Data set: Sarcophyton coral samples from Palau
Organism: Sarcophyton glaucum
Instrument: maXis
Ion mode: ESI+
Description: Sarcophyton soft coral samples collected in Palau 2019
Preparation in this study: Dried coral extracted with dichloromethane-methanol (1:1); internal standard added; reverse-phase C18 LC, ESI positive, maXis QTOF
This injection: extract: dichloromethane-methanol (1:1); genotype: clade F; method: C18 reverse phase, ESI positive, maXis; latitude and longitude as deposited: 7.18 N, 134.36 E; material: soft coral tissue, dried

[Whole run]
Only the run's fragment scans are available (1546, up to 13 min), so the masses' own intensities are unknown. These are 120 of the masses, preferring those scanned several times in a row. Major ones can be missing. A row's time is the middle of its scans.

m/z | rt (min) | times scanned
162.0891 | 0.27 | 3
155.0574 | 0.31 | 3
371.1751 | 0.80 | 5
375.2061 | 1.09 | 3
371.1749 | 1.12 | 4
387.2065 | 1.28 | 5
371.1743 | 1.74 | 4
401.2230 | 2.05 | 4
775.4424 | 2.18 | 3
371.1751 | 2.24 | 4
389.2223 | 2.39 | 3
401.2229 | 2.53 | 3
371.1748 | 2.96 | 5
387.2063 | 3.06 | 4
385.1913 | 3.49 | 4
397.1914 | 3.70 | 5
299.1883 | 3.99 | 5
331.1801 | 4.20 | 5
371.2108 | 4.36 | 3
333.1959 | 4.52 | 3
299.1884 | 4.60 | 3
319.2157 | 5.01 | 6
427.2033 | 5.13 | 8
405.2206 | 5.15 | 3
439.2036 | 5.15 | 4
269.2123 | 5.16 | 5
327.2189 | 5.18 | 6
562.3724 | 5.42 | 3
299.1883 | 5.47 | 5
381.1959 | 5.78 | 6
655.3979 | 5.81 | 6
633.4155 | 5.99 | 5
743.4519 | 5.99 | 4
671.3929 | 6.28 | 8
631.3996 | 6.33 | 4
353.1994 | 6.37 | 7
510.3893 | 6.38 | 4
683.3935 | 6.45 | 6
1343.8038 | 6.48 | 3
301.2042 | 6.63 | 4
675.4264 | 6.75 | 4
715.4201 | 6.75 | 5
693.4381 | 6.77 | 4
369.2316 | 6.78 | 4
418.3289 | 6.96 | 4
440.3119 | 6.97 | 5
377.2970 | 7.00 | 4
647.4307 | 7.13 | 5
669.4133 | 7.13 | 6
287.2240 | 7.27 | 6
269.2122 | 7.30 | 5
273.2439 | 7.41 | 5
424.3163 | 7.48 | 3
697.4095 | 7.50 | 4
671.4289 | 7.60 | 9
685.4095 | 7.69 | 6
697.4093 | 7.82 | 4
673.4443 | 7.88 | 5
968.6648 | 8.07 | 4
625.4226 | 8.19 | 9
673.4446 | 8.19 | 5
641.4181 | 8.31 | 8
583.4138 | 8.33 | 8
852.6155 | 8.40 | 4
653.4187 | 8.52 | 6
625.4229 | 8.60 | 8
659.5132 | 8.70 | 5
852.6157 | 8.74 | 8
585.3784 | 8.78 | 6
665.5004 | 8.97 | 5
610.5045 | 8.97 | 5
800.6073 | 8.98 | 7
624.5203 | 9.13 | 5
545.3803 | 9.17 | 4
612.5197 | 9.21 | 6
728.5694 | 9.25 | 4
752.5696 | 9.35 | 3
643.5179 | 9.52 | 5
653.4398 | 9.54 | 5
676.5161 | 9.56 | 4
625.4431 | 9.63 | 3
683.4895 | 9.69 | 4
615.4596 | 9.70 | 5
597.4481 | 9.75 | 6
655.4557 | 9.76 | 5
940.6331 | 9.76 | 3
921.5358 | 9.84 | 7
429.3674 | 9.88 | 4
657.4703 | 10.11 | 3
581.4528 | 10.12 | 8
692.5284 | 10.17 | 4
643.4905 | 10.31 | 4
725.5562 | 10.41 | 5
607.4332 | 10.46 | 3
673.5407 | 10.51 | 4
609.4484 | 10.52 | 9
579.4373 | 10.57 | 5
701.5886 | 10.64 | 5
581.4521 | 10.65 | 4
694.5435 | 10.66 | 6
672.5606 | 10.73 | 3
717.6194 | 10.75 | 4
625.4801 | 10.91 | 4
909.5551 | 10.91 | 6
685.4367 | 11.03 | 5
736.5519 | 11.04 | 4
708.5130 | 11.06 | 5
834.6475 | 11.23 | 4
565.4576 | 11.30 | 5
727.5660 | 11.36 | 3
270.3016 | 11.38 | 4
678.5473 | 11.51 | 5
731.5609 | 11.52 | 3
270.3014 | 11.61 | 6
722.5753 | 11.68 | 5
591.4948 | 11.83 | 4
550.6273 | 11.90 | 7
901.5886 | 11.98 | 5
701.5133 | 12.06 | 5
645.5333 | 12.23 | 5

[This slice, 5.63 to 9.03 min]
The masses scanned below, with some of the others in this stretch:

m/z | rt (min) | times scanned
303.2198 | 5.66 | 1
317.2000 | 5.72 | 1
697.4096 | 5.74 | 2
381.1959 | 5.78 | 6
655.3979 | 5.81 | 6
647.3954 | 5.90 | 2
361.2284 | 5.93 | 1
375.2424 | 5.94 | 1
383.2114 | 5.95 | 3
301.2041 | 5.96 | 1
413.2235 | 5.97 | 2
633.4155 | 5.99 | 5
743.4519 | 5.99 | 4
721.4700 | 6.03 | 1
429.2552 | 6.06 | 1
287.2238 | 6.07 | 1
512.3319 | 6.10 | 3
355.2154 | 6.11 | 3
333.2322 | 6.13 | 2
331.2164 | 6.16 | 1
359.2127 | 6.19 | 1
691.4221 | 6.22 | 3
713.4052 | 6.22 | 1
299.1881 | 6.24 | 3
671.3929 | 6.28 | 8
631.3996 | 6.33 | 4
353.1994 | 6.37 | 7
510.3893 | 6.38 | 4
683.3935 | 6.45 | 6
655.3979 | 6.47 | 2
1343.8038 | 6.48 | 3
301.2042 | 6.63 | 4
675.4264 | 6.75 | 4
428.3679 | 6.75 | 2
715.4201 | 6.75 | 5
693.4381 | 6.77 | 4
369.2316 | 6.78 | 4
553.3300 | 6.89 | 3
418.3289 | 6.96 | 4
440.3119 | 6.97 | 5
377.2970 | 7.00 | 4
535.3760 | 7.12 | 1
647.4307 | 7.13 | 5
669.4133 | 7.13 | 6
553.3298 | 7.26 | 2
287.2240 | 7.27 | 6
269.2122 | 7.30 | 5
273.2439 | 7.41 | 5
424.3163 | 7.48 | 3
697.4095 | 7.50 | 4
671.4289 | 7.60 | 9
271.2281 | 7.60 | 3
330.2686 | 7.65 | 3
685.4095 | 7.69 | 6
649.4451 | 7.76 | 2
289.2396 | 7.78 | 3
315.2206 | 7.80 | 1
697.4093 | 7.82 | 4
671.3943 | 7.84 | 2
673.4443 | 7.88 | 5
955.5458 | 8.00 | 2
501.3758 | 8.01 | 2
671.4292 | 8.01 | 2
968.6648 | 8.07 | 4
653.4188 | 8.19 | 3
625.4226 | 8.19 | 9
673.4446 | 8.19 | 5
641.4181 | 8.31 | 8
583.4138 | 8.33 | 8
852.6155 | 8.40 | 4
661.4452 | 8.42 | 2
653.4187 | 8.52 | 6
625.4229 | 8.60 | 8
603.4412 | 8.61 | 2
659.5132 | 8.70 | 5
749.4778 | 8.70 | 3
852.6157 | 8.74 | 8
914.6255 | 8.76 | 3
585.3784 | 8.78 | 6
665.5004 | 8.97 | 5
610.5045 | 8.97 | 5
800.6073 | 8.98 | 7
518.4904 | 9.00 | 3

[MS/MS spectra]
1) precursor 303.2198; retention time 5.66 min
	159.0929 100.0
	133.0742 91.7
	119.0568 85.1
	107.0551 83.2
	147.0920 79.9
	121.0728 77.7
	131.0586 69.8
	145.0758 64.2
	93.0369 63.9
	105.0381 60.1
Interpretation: Unassigned.

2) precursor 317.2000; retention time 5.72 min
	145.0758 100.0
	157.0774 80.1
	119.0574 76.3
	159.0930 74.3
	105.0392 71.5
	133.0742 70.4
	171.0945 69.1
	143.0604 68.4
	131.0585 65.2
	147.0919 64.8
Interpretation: By mass alone: 145.0758 C9H9N2+, 143.0604 C9H7N2+.

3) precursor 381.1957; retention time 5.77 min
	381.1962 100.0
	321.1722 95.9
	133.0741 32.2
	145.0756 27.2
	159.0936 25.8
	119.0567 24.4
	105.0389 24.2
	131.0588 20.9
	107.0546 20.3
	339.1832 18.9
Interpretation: By mass alone: 145.0756 C9H9N2+.

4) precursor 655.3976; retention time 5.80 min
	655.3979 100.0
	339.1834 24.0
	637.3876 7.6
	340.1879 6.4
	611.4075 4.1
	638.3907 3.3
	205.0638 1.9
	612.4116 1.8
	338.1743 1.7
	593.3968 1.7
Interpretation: Ion C40H56NaO6+, likely [M+Na]+ of C40H56O6; structure open.

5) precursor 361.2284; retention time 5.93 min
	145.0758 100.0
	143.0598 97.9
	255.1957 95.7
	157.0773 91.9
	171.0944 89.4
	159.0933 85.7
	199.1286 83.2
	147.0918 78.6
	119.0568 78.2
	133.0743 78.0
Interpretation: By mass alone: 145.0758 C9H9N2+, 143.0598 C9H7N2+.

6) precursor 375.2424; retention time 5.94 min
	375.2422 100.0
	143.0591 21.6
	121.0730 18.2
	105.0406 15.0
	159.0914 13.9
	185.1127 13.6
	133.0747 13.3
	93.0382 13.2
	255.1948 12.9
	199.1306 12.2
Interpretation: No annotation.

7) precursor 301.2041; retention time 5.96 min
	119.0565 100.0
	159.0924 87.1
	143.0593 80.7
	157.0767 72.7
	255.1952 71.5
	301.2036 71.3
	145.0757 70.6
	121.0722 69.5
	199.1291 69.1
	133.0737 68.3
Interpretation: No annotation.

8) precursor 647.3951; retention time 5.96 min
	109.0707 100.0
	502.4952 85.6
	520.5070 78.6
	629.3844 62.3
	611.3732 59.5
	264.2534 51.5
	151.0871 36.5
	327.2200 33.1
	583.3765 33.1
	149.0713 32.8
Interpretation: Neutral losses: H2O to 629.3844, 2 H2O to 611.3732, CH2O2 + H2O to 583.3765. By mass alone: 151.0871 C8H11N2O+.

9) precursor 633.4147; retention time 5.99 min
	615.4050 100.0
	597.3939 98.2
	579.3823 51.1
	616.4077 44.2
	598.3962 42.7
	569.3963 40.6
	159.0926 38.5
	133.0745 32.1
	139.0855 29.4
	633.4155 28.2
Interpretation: Neutral losses: 2 H2O to 597.3939, 3 H2O to 579.3823, CH2O2 + H2O to 569.3963.

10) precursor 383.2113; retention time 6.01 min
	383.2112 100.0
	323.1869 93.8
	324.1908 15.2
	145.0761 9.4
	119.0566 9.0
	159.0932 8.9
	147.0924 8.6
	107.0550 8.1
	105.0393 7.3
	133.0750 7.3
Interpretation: By mass alone: 145.0761 C9H9N2+.

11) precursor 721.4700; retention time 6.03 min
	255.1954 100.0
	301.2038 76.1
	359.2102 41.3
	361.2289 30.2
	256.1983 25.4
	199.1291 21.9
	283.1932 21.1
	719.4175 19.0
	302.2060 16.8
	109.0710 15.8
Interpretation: No annotation.

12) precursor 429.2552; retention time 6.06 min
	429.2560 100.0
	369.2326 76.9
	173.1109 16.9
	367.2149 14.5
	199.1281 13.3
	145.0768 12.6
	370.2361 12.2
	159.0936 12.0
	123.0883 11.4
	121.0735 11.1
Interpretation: Neutral losses: C2H4O2 to 369.2326.

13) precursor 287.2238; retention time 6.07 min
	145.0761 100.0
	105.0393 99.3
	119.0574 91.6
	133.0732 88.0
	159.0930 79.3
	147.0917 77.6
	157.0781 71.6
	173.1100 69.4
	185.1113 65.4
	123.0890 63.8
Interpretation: By mass alone: 145.0761 C9H9N2+.

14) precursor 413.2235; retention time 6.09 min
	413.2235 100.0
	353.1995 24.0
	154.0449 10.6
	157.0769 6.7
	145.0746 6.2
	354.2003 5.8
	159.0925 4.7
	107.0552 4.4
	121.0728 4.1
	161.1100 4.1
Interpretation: Best ion formula, uncertain: C27H29N2O2+.

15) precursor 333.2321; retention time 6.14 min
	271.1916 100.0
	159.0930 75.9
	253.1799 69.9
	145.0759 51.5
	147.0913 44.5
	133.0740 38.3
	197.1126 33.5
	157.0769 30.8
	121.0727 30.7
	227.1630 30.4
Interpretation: By mass alone: 145.0759 C9H9N2+.

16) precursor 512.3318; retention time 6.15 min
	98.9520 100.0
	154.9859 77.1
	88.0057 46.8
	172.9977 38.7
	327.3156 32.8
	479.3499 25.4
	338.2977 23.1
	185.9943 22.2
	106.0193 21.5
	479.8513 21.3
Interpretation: No annotation.

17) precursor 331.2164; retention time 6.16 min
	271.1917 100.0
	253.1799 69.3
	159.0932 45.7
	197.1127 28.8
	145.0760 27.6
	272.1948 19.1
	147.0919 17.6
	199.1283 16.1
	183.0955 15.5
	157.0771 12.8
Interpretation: By mass alone: 145.0760 C9H9N2+.

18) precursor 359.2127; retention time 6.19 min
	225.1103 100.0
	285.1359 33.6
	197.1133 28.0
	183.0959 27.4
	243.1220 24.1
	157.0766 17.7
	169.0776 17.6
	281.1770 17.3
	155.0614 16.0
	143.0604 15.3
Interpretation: By mass alone: 157.0766 C10H9N2+, 143.0604 C9H7N2+.

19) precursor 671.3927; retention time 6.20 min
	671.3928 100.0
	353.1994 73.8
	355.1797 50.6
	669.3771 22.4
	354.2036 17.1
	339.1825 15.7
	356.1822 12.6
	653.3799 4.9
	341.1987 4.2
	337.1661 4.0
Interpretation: Candidate ion formulas, none certain: C37H55N2O9+, score 0.49.

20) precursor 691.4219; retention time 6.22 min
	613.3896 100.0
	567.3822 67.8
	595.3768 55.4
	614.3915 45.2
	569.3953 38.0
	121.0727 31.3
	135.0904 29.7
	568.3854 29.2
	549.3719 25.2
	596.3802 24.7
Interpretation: Best ion formula, uncertain: C42H59O8+. A better scan would help confirm this.

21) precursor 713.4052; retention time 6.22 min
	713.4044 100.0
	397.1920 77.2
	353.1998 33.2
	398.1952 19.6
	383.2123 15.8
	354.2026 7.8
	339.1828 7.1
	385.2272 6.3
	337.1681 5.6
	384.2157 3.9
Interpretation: Best ion formula, uncertain: C42H58NaO8+. Another ion of the same compound would help confirm this. Some main peaks are unassigned, so the spectrum may be mixed.

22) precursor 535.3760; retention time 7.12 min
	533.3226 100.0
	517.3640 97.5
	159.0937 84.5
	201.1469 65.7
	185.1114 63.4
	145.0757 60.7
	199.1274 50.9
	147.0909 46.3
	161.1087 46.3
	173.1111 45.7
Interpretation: Neutral losses: H2O to 517.3640. By mass alone: 145.0757 C9H9N2+.

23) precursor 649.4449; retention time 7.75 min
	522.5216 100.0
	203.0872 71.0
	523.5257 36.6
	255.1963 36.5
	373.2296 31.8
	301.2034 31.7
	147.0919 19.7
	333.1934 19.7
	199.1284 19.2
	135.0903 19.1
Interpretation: No confident match or formula.

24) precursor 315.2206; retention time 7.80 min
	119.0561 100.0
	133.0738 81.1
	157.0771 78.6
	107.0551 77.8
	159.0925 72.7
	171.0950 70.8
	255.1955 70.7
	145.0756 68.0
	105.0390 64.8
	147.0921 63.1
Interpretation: Unknown.

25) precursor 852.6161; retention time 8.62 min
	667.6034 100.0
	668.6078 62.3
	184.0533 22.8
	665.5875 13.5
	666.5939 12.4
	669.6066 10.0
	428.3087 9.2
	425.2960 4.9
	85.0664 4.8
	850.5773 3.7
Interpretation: Best ion formula, uncertain: C48H87NO9P+.
Annotated peaks:
665.5875 C45H77O3+
666.5939 C41H81NO3P+
667.6034 C45H79O3+
668.6078 C45H80O3+•

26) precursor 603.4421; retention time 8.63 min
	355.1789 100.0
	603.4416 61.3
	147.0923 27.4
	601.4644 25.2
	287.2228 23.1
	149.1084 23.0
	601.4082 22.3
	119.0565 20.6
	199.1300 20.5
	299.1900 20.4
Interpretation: Unassigned.

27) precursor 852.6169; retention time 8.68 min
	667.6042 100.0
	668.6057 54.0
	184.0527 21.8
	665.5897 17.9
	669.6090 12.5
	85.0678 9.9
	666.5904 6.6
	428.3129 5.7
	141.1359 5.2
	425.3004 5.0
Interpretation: Best ion formula, uncertain: C48H87NO9P+.
Annotated peaks:
428.3129 C20H47NO6P+
667.6042 C45H79O3+

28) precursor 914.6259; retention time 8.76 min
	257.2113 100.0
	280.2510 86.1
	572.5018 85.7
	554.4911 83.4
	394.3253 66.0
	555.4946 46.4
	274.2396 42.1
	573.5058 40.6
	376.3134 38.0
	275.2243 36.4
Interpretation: No confident match or formula.

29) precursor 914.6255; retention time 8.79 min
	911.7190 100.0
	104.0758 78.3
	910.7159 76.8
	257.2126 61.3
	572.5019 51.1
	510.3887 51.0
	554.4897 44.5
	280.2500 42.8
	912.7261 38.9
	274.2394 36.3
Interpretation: Unassigned.

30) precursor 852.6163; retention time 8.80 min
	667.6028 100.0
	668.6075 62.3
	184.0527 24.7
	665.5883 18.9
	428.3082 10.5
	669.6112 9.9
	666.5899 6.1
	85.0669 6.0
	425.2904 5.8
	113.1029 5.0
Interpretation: Best ion formula, uncertain: C48H87NO9P+.
Annotated peaks:
425.2904 C24H41O6+
665.5883 C45H77O3+
667.6028 C45H79O3+

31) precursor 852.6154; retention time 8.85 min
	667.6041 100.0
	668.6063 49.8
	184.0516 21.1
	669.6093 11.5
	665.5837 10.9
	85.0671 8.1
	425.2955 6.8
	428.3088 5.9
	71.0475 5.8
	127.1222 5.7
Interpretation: Best ion formula, uncertain: C48H87NO9P+.
Annotated peaks:
665.5837 C38H82O6P+
667.6041 C45H79O3+

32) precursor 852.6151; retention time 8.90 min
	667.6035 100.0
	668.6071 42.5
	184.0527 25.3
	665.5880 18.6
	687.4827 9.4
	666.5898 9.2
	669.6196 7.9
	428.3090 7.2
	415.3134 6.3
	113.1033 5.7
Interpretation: Best ion formula, uncertain: C48H87NO9P+.
Annotated peaks:
665.5880 C45H77O3+
667.6035 C45H79O3+
669.6196 C45H81O3+

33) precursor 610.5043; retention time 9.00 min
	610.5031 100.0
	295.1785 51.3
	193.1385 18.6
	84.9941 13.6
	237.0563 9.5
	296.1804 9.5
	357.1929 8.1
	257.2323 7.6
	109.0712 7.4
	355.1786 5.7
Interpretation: No annotation.

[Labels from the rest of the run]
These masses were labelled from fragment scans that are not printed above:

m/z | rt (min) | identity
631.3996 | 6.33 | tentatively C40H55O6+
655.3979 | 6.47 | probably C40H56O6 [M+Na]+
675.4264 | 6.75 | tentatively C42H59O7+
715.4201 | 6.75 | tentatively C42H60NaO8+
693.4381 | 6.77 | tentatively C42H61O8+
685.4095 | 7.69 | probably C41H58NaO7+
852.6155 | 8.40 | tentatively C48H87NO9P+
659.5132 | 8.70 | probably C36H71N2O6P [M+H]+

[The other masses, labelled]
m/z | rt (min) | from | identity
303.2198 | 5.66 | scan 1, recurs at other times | unknown (perhaps background, or a peak's tail)
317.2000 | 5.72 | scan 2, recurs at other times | unknown (perhaps background, or a peak's tail)
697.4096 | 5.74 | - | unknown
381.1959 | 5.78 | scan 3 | unknown
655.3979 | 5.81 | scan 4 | probably C40H56O6 [M+Na]+
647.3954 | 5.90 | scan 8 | unknown
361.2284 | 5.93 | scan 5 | unknown
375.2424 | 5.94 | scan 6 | unknown
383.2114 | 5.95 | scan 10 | unknown
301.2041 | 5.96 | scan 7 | unknown
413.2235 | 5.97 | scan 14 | tentatively C27H29N2O2+
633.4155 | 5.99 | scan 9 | unknown
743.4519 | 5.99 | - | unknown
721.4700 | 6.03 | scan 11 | unknown
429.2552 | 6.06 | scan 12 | unknown
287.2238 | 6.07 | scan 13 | unknown
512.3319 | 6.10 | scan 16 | unknown
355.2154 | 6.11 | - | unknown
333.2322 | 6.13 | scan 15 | unknown
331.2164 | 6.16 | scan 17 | unknown
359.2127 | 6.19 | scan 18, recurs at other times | unknown (perhaps background, or a peak's tail)
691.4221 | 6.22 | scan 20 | tentatively C42H59O8+
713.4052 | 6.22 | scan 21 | tentatively C42H58NaO8+ (the spectrum may be mixed)
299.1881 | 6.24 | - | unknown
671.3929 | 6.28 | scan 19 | unknown
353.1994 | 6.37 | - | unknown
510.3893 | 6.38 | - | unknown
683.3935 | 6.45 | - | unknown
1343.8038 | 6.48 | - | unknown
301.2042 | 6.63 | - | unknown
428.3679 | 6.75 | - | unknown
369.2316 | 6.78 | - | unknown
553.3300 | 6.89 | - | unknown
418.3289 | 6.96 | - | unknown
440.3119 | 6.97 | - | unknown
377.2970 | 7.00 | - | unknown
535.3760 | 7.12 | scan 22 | unknown
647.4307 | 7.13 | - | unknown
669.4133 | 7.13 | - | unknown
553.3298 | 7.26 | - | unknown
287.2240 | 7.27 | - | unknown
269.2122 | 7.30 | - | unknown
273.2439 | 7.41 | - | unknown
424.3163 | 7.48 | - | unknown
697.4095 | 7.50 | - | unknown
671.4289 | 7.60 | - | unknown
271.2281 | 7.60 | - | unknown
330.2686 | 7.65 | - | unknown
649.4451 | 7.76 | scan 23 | unknown
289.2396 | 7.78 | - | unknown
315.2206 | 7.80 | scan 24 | unknown
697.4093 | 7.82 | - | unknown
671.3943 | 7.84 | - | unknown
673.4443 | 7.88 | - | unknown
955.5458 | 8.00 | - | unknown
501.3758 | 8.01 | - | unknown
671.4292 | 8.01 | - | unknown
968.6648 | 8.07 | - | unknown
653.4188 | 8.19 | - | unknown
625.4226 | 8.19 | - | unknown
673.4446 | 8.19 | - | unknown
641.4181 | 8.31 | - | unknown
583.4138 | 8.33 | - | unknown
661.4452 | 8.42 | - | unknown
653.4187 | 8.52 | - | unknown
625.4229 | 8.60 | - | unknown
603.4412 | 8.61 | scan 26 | unknown
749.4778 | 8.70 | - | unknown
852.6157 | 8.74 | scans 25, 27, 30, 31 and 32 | tentatively C48H87NO9P+
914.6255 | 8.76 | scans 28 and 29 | unknown
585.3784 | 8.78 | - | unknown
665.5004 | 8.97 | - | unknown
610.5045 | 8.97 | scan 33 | unknown
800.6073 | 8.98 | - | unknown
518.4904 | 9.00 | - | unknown